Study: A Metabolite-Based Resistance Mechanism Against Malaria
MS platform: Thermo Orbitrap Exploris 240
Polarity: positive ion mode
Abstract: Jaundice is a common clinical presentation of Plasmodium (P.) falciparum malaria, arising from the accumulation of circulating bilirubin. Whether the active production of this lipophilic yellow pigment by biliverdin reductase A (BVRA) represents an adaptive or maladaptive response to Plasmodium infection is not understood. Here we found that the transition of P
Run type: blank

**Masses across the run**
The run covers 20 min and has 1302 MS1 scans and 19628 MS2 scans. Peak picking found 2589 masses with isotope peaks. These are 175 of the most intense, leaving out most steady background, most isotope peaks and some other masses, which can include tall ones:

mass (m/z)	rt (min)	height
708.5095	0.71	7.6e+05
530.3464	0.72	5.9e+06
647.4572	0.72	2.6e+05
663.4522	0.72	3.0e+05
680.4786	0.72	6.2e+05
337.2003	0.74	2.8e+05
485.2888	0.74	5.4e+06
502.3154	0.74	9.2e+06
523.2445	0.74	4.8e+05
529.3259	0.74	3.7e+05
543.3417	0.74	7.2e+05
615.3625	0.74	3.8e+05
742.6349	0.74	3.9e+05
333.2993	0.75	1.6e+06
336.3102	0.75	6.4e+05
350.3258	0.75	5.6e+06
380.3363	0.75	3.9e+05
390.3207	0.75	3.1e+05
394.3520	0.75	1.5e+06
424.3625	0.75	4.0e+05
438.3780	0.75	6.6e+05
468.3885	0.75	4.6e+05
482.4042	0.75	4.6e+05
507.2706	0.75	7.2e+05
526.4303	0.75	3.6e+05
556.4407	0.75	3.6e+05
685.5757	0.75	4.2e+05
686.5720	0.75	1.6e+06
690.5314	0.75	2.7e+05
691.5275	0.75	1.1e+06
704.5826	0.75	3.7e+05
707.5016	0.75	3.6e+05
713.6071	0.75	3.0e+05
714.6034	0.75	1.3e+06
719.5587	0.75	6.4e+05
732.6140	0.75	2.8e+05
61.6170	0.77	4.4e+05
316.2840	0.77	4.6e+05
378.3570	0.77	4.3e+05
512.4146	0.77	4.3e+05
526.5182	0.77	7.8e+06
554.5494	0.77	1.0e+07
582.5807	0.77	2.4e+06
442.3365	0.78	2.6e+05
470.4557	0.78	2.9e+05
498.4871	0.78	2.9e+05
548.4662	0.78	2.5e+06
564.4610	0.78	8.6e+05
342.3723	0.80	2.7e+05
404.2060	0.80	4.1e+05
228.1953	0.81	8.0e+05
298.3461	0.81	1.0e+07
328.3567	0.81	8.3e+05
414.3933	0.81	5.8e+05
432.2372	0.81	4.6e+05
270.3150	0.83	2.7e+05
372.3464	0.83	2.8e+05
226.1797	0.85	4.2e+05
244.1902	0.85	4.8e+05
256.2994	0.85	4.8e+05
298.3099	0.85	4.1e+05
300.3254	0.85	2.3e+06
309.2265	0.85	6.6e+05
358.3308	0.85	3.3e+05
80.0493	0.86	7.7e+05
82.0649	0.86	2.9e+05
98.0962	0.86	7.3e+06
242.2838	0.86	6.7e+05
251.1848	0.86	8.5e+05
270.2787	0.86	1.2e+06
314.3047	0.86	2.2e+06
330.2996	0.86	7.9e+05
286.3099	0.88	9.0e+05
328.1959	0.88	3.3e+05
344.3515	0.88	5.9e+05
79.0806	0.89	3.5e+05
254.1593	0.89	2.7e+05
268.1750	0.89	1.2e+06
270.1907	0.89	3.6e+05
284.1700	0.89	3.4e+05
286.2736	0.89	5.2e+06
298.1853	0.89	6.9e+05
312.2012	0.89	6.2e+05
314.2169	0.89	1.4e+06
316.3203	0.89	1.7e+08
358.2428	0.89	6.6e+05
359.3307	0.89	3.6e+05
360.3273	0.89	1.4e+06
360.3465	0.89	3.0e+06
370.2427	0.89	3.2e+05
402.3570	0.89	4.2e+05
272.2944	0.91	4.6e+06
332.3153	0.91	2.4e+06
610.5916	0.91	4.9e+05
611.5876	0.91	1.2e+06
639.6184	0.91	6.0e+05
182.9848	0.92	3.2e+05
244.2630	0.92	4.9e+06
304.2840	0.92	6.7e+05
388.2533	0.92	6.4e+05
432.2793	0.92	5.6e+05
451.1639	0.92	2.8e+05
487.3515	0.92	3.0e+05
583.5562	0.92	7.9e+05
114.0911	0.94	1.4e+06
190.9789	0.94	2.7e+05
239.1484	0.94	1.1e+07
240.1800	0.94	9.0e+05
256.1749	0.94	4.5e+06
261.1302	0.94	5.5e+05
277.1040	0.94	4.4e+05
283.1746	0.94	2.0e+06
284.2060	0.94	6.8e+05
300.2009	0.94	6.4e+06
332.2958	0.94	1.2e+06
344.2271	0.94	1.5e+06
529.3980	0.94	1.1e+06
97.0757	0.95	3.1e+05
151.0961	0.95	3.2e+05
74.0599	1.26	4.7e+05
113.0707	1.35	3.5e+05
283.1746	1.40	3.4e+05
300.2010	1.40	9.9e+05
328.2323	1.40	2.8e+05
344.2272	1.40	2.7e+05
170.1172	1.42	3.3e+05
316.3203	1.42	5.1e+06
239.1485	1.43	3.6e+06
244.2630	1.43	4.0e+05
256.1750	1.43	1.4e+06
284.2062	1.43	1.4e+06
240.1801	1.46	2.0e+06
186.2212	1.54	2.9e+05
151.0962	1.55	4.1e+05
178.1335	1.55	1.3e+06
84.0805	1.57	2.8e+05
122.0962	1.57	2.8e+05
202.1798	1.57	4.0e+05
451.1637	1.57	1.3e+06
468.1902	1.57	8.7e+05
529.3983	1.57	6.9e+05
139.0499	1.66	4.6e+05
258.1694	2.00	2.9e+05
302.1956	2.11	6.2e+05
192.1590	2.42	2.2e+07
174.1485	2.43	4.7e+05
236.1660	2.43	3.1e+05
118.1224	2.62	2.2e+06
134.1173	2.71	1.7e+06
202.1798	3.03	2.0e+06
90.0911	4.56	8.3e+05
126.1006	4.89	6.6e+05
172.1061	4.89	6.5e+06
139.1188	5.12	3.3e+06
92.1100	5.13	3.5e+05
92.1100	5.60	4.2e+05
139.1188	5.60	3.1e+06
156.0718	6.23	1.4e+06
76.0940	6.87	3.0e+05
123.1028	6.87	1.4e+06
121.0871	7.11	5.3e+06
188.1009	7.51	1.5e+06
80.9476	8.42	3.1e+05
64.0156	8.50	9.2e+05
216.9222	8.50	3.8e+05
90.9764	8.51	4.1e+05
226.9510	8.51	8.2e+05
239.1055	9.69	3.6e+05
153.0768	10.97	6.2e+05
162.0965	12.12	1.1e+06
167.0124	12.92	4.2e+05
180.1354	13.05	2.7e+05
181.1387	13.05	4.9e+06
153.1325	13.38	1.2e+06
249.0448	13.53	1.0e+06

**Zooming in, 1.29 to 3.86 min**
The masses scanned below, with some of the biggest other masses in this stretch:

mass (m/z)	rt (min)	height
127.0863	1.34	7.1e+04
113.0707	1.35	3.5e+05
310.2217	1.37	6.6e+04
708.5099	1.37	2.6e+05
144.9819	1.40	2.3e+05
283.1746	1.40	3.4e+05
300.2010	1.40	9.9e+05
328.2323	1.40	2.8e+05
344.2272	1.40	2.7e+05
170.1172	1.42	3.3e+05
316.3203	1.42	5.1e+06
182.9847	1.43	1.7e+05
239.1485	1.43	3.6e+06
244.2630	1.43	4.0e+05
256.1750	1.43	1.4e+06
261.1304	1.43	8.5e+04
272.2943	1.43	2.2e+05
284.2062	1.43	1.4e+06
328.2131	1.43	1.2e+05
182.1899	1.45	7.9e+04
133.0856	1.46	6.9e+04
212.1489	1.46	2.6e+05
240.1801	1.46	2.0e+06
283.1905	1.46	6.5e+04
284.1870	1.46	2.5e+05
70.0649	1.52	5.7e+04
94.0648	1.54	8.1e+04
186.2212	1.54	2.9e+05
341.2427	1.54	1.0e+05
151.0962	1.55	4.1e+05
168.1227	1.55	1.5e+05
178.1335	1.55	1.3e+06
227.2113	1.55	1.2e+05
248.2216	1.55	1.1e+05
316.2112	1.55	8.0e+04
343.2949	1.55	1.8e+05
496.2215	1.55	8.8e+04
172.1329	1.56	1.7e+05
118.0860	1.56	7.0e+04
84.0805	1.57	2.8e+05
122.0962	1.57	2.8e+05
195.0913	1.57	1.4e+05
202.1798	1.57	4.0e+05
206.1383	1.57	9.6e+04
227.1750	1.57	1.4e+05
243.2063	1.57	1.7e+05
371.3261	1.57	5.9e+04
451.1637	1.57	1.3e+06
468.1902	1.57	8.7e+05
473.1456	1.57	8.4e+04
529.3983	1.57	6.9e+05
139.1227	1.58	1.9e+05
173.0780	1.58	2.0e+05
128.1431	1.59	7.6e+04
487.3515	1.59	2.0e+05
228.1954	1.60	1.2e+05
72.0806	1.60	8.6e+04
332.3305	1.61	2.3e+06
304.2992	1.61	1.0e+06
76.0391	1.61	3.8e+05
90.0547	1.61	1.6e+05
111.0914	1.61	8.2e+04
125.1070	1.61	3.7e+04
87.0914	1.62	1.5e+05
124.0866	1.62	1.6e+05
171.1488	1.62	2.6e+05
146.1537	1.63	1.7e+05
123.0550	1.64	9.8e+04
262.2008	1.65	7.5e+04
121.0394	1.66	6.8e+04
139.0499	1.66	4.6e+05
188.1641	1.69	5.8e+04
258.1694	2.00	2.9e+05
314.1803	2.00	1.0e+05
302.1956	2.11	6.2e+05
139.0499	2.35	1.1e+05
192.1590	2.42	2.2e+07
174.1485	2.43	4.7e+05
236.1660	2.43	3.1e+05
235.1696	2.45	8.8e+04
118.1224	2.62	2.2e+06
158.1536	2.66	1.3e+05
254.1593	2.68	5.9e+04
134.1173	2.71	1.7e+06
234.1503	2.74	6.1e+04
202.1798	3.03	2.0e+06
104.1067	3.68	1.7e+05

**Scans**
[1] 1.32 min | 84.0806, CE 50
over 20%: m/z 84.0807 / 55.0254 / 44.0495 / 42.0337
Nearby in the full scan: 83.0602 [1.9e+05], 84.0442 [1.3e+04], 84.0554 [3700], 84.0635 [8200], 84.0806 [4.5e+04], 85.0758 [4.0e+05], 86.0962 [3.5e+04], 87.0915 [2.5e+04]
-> Composition C5H10N+; not identified further. Possibly formed in the source. Confidence 1.00.
Peaks: 42.0337: C2H4N+; 44.0495: C2H6N+; 84.0807: C5H10N+ precursor

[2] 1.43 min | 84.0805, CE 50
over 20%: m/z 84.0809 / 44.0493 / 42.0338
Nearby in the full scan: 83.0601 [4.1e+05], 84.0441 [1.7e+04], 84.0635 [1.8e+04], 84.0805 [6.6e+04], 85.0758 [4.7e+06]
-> Composition C5H10N+; not identified further. Possibly formed in the source. Confidence 0.99.
Peaks: 42.0338: C2H4N+; 44.0493: C2H6N+; 84.0809: C5H10N+ precursor

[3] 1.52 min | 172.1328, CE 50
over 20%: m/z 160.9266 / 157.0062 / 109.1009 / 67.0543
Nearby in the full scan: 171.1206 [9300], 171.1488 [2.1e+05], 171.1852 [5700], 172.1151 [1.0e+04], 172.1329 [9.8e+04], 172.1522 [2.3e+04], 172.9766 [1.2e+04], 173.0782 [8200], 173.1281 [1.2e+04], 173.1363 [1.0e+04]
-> Composition C9H18NO2+; not identified further. Confidence 0.98.
Peaks: 67.0543: C5H7+; 109.1009: C8H13+

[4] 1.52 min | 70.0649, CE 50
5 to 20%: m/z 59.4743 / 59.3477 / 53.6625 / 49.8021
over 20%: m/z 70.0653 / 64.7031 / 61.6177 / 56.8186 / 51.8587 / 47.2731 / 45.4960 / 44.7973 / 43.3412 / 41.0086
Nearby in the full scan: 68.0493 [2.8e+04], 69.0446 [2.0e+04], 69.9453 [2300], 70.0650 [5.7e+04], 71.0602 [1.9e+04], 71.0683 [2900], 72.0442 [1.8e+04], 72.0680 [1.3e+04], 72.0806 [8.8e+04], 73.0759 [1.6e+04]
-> Composition C4H8N+; not identified further. Another ion of the same compound would help confirm this. Some main peaks are unassigned, so the spectrum may be mixed.

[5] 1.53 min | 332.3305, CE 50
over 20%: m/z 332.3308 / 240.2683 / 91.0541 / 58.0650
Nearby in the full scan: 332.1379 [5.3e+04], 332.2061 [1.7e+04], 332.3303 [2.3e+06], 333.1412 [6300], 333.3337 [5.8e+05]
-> Benzyl-dimethyl-tetradecylammonium, CCCCCCCCCCCCCC[N+](C)(C)Cc1ccccc1 or a close isomer (C23H42N, [M]+). Confidence 0.97.
Peaks: 58.0650: C3H8N+; 91.0541: C7H7+; 240.2683: C16H34N+; 332.3308: C23H42N+ precursor

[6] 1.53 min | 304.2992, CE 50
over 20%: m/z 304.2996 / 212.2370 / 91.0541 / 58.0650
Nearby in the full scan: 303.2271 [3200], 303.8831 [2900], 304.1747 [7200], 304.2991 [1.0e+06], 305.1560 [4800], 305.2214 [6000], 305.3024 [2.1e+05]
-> Composition C21H38N+; not identified further. Confidence 1.00.
Peaks: 58.0650: C3H8N+; 91.0541: C7H7+; 212.2370: C14H30N+; 304.2996: C21H38N+ precursor

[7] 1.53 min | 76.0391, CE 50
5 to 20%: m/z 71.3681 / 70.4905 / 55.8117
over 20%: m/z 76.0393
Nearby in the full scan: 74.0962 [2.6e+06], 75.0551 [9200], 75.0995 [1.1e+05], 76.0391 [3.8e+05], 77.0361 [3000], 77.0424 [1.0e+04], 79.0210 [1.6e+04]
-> Best ion formula, uncertain: C2H6NO2+. A better scan would help confirm this.

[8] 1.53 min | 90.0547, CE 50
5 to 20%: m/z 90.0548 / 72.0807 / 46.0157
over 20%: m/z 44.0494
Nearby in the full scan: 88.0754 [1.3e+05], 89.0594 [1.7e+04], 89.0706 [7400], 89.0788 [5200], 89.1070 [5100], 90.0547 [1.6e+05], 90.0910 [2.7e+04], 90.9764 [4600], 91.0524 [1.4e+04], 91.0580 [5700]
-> Composition C3H8NO2+; not identified further. Confidence 1.00.
Possible structures for C3H7NO2 [M+H]+ (probability): Alanine, CC(N)C(=O)O: 0.14; Sarcosine, CNCC(=O)O: 0.03; not listed: 0.83
Peaks: 44.0494: C2H6N+; 90.0548: C3H8NO2+ precursor

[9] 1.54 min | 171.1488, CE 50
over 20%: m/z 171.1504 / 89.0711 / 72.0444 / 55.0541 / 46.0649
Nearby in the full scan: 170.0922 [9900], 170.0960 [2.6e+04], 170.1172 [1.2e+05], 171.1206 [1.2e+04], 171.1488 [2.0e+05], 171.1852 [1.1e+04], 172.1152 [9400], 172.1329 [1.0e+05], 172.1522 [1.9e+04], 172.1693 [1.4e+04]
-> C9H19N2O+; most likely C9H18N2O as [M+H]+. No structure assigned. Confidence 0.99. Class: Organic carbonic acids and derivatives.
Possible structures for C9H18N2O [M+H]+ (probability): 3-Cyclohexyl-1,1-dimethylurea, CN(C)C(=O)NC1CCCCC1: 0.19; not listed: 0.81
Peaks: 46.0649: C2H8N+; 55.0541: C4H7+; 72.0444: C3H6NO+; 89.0711: C3H9N2O+; 171.1504: C9H19N2O+ precursor

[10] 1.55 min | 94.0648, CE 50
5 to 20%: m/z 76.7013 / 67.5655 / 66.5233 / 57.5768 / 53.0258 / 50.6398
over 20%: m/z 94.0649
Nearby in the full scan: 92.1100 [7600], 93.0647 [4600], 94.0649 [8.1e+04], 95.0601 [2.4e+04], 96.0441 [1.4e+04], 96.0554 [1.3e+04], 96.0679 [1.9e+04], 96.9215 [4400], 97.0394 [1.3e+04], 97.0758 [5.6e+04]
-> Best ion formula, uncertain: C6H8N+. Another ion of the same compound would help confirm this.

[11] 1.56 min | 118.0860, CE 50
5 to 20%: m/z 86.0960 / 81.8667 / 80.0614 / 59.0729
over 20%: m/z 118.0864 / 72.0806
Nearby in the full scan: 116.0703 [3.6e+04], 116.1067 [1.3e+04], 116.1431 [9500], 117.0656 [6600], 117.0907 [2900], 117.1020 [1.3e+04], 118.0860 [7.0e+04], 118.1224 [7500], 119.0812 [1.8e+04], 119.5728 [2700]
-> Composition C5H12NO2+; not identified further. Confidence 1.00. Class: Carboxylic acids and derivatives.
Peaks: 72.0806: C4H10N+; 118.0864: C5H12NO2+ precursor

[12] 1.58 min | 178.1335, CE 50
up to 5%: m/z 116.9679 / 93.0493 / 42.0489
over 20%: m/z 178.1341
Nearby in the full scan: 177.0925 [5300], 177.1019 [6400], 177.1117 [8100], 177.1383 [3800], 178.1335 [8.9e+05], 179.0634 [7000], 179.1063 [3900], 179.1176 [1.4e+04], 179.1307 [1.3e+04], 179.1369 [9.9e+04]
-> Best ion formula, uncertain: C10H16N3+. Another ion of the same compound would help confirm this.

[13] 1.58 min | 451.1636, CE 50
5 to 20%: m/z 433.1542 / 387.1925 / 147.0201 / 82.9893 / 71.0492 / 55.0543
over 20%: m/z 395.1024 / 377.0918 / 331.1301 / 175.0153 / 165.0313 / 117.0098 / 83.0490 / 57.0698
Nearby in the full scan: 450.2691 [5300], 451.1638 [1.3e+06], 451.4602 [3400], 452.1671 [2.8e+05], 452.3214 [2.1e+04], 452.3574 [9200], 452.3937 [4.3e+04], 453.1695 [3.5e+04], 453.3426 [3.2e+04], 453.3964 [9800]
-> Best ion formula, uncertain: C19H33O8P2+. Confidence 0.61.
Peaks: 55.0543: C4H7+; 57.0698: C4H9+; 71.0492: C4H7O+; 82.9893: H4O3P+; 83.0490: C5H7O+; 147.0201: C5H8O3P+; 165.0313: C5H10O4P+; 175.0153: C6H8O4P+; 377.0918: C15H23O7P2+; 395.1024: C15H25O8P2+; 433.1542: C19H31O7P2+

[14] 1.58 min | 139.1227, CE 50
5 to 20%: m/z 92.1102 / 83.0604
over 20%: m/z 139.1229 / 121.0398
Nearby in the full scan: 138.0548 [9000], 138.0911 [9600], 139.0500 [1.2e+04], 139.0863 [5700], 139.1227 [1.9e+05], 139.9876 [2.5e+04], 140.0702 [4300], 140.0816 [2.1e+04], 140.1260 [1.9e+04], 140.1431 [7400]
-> Composition C8H15N2+; not identified further.

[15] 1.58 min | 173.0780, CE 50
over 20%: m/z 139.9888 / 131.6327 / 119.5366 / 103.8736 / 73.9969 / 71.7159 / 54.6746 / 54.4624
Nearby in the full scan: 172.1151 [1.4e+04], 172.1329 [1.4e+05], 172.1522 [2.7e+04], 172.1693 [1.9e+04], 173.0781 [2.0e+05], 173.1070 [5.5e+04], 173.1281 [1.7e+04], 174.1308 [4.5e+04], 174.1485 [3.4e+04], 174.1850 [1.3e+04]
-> Composition C6H14NaO4+; not identified further. Another ion of the same compound would help confirm this. Some main peaks are unassigned, so the spectrum may be mixed.

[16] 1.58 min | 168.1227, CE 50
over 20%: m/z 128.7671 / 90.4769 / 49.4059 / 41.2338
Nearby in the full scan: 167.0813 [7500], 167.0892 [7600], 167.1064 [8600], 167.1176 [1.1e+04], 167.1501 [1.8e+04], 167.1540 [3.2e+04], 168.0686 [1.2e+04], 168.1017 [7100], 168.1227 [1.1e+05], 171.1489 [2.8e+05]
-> Composition C6H18NO4+; not identified further. Another ion of the same compound would help confirm this. Some main peaks are unassigned, so the spectrum may be mixed.

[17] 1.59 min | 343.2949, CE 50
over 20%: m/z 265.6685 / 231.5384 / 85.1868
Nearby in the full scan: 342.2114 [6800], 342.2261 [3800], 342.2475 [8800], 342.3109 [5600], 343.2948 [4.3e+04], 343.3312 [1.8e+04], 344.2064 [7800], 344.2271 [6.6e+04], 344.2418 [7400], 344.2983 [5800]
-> Best ion formula, uncertain: C19H39N2O3+. A better scan would help confirm this. Some main peaks are unassigned, so the spectrum may be mixed.

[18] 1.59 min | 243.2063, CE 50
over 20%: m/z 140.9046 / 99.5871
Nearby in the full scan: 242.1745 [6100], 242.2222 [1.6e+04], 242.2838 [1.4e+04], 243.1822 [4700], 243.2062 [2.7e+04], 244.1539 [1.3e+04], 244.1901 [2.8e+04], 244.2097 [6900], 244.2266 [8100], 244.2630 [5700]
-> Best ion formula, uncertain: C13H27N2O2+. Another ion of the same compound would help confirm this. Some main peaks are unassigned, so the spectrum may be mixed.

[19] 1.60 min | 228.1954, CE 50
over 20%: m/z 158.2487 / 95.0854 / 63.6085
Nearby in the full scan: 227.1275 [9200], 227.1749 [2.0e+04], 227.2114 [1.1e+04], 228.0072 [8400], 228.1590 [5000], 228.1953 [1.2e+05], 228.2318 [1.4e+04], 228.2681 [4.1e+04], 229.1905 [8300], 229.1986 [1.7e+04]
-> Composition C13H26NO2+; not identified further. A better scan would help confirm this. Confidence 0.98.
Peaks: 95.0854: C7H11+

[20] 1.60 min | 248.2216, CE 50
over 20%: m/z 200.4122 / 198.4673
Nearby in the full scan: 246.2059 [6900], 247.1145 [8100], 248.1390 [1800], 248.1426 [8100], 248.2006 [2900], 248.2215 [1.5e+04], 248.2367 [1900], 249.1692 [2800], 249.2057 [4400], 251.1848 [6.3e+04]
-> Composition C13H30NO3+; not identified further. A better scan would help confirm this. Some main peaks are unassigned, so the spectrum may be mixed.

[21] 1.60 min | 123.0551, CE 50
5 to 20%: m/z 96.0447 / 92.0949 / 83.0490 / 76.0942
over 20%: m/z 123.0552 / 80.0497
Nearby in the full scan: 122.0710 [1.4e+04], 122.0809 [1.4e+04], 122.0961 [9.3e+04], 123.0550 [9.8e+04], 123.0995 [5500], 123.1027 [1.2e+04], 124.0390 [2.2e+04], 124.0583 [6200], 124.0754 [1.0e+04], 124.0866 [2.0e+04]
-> C6H7N2O+; most likely C6H6N2O as [M+H]+. No structure assigned. Confidence 0.97.
Peaks: 80.0497: C5H6N+; 83.0490: C5H7O+; 96.0447: C5H6NO+; 123.0552: C6H7N2O+ precursor

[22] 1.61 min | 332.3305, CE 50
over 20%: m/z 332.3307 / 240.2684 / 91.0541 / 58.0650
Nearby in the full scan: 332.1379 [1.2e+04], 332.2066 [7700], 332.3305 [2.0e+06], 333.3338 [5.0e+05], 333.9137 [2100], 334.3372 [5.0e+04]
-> Benzyl-dimethyl-tetradecylammonium, CCCCCCCCCCCCCC[N+](C)(C)Cc1ccccc1 or a close isomer (C23H42N, [M]+). Confidence 0.97.
Peaks: 58.0650: C3H8N+; 91.0541: C7H7+; 240.2684: C16H34N+; 332.3307: C23H42N+ precursor

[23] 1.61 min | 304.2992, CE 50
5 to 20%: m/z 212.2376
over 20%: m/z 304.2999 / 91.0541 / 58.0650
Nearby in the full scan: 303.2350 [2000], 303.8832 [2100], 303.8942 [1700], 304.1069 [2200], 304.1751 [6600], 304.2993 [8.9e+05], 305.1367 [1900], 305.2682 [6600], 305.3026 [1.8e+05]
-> Composition C21H38N+; not identified further. Confidence 1.00.
Peaks: 58.0650: C3H8N+; 91.0541: C7H7+; 212.2376: C14H30N+; 304.2999: C21H38N+ precursor

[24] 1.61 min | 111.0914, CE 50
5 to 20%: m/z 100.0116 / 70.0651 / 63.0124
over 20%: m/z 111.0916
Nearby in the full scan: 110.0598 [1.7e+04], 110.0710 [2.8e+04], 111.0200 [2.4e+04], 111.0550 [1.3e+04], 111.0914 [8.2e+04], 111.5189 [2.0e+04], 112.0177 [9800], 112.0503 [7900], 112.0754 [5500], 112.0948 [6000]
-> Composition C6H11N2+; not identified further. Confidence 0.97.
Peaks: 70.0651: C4H8N+; 111.0916: C6H11N2+ precursor

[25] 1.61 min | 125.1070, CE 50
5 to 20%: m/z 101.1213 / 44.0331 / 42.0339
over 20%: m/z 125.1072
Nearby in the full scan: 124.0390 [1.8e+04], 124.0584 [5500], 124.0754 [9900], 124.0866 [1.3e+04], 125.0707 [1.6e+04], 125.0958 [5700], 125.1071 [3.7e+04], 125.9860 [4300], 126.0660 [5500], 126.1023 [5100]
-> Composition C7H13N2+; not identified further.

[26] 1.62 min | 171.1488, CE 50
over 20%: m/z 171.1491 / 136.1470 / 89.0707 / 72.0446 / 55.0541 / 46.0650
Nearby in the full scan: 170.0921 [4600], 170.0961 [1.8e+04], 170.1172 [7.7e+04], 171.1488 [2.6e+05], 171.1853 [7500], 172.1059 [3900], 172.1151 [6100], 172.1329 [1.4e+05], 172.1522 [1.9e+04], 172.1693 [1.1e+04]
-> 3-Cyclohexyl-1,1-dimethylurea, CN(C)C(=O)NC1CCCCC1; C9H18N2O, [M+H]+. No standard was run. Confidence 0.91. Class: Organic carbonic acids and derivatives.
Possible structures for C9H18N2O [M+H]+ (probability): 3-Cyclohexyl-1,1-dimethylurea, CN(C)C(=O)NC1CCCCC1: 0.91; not listed: 0.09
Peaks: 46.0650: C2H8N+; 55.0541: C4H7+; 72.0446: C3H6NO+; 89.0707: C3H9N2O+; 171.1491: C9H19N2O+ precursor

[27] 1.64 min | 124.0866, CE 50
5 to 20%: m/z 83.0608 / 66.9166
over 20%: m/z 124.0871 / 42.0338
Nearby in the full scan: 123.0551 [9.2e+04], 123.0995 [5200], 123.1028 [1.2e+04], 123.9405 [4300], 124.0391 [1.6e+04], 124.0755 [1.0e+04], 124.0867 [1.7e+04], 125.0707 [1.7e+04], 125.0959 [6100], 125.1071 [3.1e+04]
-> C6H10N3+; most likely C6H9N3 as [M+H]+. No structure assigned. Confidence 0.73. The spectrum may be mixed.
Possible structures for C6H9N3 [M+H]+ (probability): 3,3'-Iminobispropanenitrile, N#CCCNCCC#N: 0.26; 2,5-dimethylpyrimidin-4-amine, Cc1ncc(C)c(N)n1: 0.19; not listed: 0.55
Peaks: 42.0338: C2H4N+; 83.0608: C4H7N2+; 124.0871: C6H10N3+ precursor

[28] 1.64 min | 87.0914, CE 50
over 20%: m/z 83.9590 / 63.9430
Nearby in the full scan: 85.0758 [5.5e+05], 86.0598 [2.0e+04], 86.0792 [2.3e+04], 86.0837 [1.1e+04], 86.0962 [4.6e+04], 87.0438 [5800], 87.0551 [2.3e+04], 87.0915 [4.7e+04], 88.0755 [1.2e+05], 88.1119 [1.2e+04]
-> Composition C4H11N2+; not identified further. A better scan would help confirm this. Some main peaks are unassigned, so the spectrum may be mixed.

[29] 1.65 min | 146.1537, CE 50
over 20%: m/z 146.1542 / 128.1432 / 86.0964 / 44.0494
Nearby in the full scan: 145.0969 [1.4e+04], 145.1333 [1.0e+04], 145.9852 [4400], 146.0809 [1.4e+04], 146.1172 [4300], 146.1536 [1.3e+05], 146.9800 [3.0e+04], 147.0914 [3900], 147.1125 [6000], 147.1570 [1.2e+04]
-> C8H20NO+; most likely C8H19NO as [M+H]+. No structure assigned. Confidence 0.99.
Possible structures for C8H19NO [M+H]+ (probability): N,N-dibutylhydroxylamine, CCCCN(O)CCCC: 0.07; 4-(butylamino)butan-2-ol, CCCCNCCC(C)O: 0.06; not listed: 0.87
Peaks: 44.0494: C2H6N+; 86.0964: C5H12N+; 128.1432: C8H18N+; 146.1542: C8H20NO+ precursor

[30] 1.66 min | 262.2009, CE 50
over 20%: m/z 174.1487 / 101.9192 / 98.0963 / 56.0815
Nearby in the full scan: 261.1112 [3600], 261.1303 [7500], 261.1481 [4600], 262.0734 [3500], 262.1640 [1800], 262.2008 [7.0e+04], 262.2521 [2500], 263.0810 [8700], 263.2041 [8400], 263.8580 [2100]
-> Best ion formula, uncertain: C13H28NO4+. Confidence 0.77.
Peaks: 98.0963: C6H12N+; 174.1487: C9H20NO2+

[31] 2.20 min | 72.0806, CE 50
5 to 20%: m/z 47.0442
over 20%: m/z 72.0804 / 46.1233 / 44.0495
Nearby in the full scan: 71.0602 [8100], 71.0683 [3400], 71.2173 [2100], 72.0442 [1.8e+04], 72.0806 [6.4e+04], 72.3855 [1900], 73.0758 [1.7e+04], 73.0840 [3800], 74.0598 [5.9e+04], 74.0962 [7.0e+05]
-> C4H10N+; most likely C4H9N as [M+H]+. No structure assigned. A better scan would help confirm this. Confidence 0.82.
Possible structures for C4H9N [M+H]+ (probability): Pyrrolidine, C1CCNC1: 0.30; butan-1-imine, CCCC=N: 0.03; not listed: 0.67
Peaks: 44.0495: C2H6N+; 72.0804: C4H10N+ precursor

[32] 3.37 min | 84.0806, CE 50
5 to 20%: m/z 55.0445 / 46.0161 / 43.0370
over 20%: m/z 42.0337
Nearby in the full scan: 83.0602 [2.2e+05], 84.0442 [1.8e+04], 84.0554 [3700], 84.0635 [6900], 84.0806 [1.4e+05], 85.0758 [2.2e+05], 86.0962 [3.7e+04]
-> Composition C5H10N+; not identified further. Possibly formed in the source. Confidence 1.00.
Peaks: 42.0337: C2H4N+

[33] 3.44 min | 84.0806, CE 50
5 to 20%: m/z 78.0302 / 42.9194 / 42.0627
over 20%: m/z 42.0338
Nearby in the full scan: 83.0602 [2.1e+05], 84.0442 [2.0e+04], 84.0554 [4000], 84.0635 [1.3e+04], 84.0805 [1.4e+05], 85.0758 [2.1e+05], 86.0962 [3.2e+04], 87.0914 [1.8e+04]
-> Composition C5H10N+; not identified further. Possibly formed in the source. Confidence 1.00.
Peaks: 42.0338: C2H4N+

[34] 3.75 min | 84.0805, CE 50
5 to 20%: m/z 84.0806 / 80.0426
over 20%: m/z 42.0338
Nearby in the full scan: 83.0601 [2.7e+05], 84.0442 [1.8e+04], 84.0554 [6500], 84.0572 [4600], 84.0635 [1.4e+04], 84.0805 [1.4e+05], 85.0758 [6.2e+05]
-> Composition C5H10N+; not identified further. Possibly formed in the source. Confidence 0.99.
Peaks: 42.0338: C2H4N+; 84.0806: C5H10N+ precursor

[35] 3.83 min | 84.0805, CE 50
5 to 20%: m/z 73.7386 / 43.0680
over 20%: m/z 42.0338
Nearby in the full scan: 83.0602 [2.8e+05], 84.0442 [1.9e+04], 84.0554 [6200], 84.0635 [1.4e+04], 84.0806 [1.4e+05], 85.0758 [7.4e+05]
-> Composition C5H10N+; not identified further. Possibly formed in the source. Confidence 0.99.
Peaks: 42.0338: C2H4N+

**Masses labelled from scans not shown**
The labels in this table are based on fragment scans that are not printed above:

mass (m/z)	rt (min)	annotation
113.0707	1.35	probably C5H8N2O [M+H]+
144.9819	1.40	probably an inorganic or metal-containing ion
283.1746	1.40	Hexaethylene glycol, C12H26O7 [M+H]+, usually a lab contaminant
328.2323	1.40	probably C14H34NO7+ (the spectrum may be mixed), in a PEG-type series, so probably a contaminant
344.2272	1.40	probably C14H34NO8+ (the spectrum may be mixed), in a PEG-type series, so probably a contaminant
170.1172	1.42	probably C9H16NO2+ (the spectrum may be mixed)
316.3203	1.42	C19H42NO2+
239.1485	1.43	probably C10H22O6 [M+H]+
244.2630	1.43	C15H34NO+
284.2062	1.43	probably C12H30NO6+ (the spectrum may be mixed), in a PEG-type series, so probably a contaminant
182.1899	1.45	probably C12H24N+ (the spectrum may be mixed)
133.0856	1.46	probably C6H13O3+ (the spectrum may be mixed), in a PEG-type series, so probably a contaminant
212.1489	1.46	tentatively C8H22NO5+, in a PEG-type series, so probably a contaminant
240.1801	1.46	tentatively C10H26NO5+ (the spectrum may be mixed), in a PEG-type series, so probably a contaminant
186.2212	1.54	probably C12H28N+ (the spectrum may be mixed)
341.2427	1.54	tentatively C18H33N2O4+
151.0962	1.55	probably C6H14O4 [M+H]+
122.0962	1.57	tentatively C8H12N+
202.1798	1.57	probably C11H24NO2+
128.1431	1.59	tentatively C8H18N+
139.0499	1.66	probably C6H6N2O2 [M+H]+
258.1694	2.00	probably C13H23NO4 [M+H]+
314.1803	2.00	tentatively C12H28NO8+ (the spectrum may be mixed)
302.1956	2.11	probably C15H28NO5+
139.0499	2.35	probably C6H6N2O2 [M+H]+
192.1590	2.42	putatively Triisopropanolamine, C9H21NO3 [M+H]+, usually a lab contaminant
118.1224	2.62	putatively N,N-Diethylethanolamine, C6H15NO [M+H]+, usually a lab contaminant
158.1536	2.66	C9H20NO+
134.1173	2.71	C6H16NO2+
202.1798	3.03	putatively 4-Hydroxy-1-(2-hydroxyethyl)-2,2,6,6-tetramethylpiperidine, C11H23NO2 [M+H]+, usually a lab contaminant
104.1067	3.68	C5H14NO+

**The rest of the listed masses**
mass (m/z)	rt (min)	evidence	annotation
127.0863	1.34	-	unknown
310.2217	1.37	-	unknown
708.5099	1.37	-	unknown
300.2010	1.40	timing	probably [M+NH4]+ of the molecule that gives 283.1746 (Hexaethylene glycol), usually a lab contaminant
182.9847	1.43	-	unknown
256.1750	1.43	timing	probably [M+NH4]+ of the molecule that gives 239.1485 (C10H22O6)
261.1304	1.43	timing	probably [M+Na]+ of the molecule that gives 239.1485 (C10H22O6)
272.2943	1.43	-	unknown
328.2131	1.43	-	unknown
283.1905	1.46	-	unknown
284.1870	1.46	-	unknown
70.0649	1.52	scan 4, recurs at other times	probably C4H8N+ (the spectrum may be mixed) (perhaps background, or a peak's tail)
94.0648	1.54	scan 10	tentatively C6H8N+
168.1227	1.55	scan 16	probably C6H18NO4+ (the spectrum may be mixed), in a PEG-type series, so probably a contaminant
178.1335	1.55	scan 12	tentatively C10H16N3+
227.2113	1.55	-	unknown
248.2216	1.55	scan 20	probably C13H30NO3+ (the spectrum may be mixed)
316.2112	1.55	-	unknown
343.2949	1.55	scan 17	tentatively C19H39N2O3+ (the spectrum may be mixed)
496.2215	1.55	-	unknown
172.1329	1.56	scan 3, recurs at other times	C9H18NO2+ (perhaps background, or a peak's tail)
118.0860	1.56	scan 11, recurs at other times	C5H12NO2+ (perhaps background, or a peak's tail)
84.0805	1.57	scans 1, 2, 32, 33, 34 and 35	C5H10N+
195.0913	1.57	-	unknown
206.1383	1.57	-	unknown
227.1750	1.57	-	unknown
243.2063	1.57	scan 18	tentatively C13H27N2O2+ (the spectrum may be mixed)
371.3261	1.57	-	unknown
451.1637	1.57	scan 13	tentatively C19H33O8P2+, which with 473.1456 and 468.1902 fits [M+H]+ of C19H32O8P2
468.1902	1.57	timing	probably [M+NH4]+ of the molecule that gives 451.1637 (tentatively C19H32O8P2)
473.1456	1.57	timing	probably [M+Na]+ of the molecule that gives 451.1637 (tentatively C19H32O8P2)
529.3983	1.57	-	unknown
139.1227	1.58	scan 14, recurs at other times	probably C8H15N2+ (perhaps background, or a peak's tail)
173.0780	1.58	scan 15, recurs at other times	probably C6H14NaO4+ (the spectrum may be mixed) (perhaps background, or a peak's tail)
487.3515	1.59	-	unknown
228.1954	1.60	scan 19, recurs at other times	probably C13H26NO2+ (perhaps background, or a peak's tail)
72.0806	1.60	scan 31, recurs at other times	probably C4H9N [M+H]+ (perhaps background, or a peak's tail)
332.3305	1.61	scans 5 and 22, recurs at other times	Benzyl-dimethyl-tetradecylammonium or an isomer, C23H42N [M]+, usually a lab contaminant (perhaps background, or a peak's tail)
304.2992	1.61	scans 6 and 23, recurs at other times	C21H38N+ (perhaps background, or a peak's tail)
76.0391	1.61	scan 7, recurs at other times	tentatively C2H6NO2+ (perhaps background, or a peak's tail)
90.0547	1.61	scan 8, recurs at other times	C3H8NO2+ (perhaps background, or a peak's tail)
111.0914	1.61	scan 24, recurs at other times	C6H11N2+ (perhaps background, or a peak's tail)
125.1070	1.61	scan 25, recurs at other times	probably C7H13N2+ (perhaps background, or a peak's tail)
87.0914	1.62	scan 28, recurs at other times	probably C4H11N2+ (the spectrum may be mixed) (perhaps background, or a peak's tail)
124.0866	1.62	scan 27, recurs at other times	probably C6H9N3 [M+H]+ (the spectrum may be mixed) (perhaps background, or a peak's tail)
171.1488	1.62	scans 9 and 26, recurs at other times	3-Cyclohexyl-1,1-dimethylurea, C9H18N2O [M+H]+ (perhaps background, or a peak's tail)
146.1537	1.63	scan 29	probably C8H19NO [M+H]+
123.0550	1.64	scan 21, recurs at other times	probably C6H6N2O [M+H]+ (perhaps background, or a peak's tail)
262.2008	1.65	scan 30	tentatively C13H28NO4+
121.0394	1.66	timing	probably [M+H-H2O]+ of the molecule that gives 139.0499 (C6H6N2O2)
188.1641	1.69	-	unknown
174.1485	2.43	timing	probably [M+H-H2O]+ of the molecule that gives 192.1590 (putatively Triisopropanolamine), usually a lab contaminant
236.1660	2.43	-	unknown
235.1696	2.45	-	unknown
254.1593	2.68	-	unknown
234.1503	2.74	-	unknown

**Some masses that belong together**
- At 1.40 min, 2 masses probably come from one molecule, Hexaethylene glycol (C12H26O7), usually a lab contaminant: 283.1746 [M+H]+ and 300.2010 [M+NH4]+.
- At 1.43 min, 3 masses probably come from one molecule, C10H22O6: 239.1485 [M+H]+, 261.1304 [M+Na]+ and 256.1750 [M+NH4]+.
- At 1.57 min, 3 masses probably come from one molecule, C19H32O8P2: 451.1637 [M+H]+, 473.1456 [M+Na]+ and 468.1902 [M+NH4]+.
- At 1.66 min, 2 masses probably come from one molecule, C6H6N2O2: 139.0499 [M+H]+ and 121.0394 [M+H-H2O]+.
- At 2.42 min, 2 masses probably come from one molecule, putatively Triisopropanolamine (C9H21NO3), usually a lab contaminant: 192.1590 [M+H]+ and 174.1485 [M+H-H2O]+.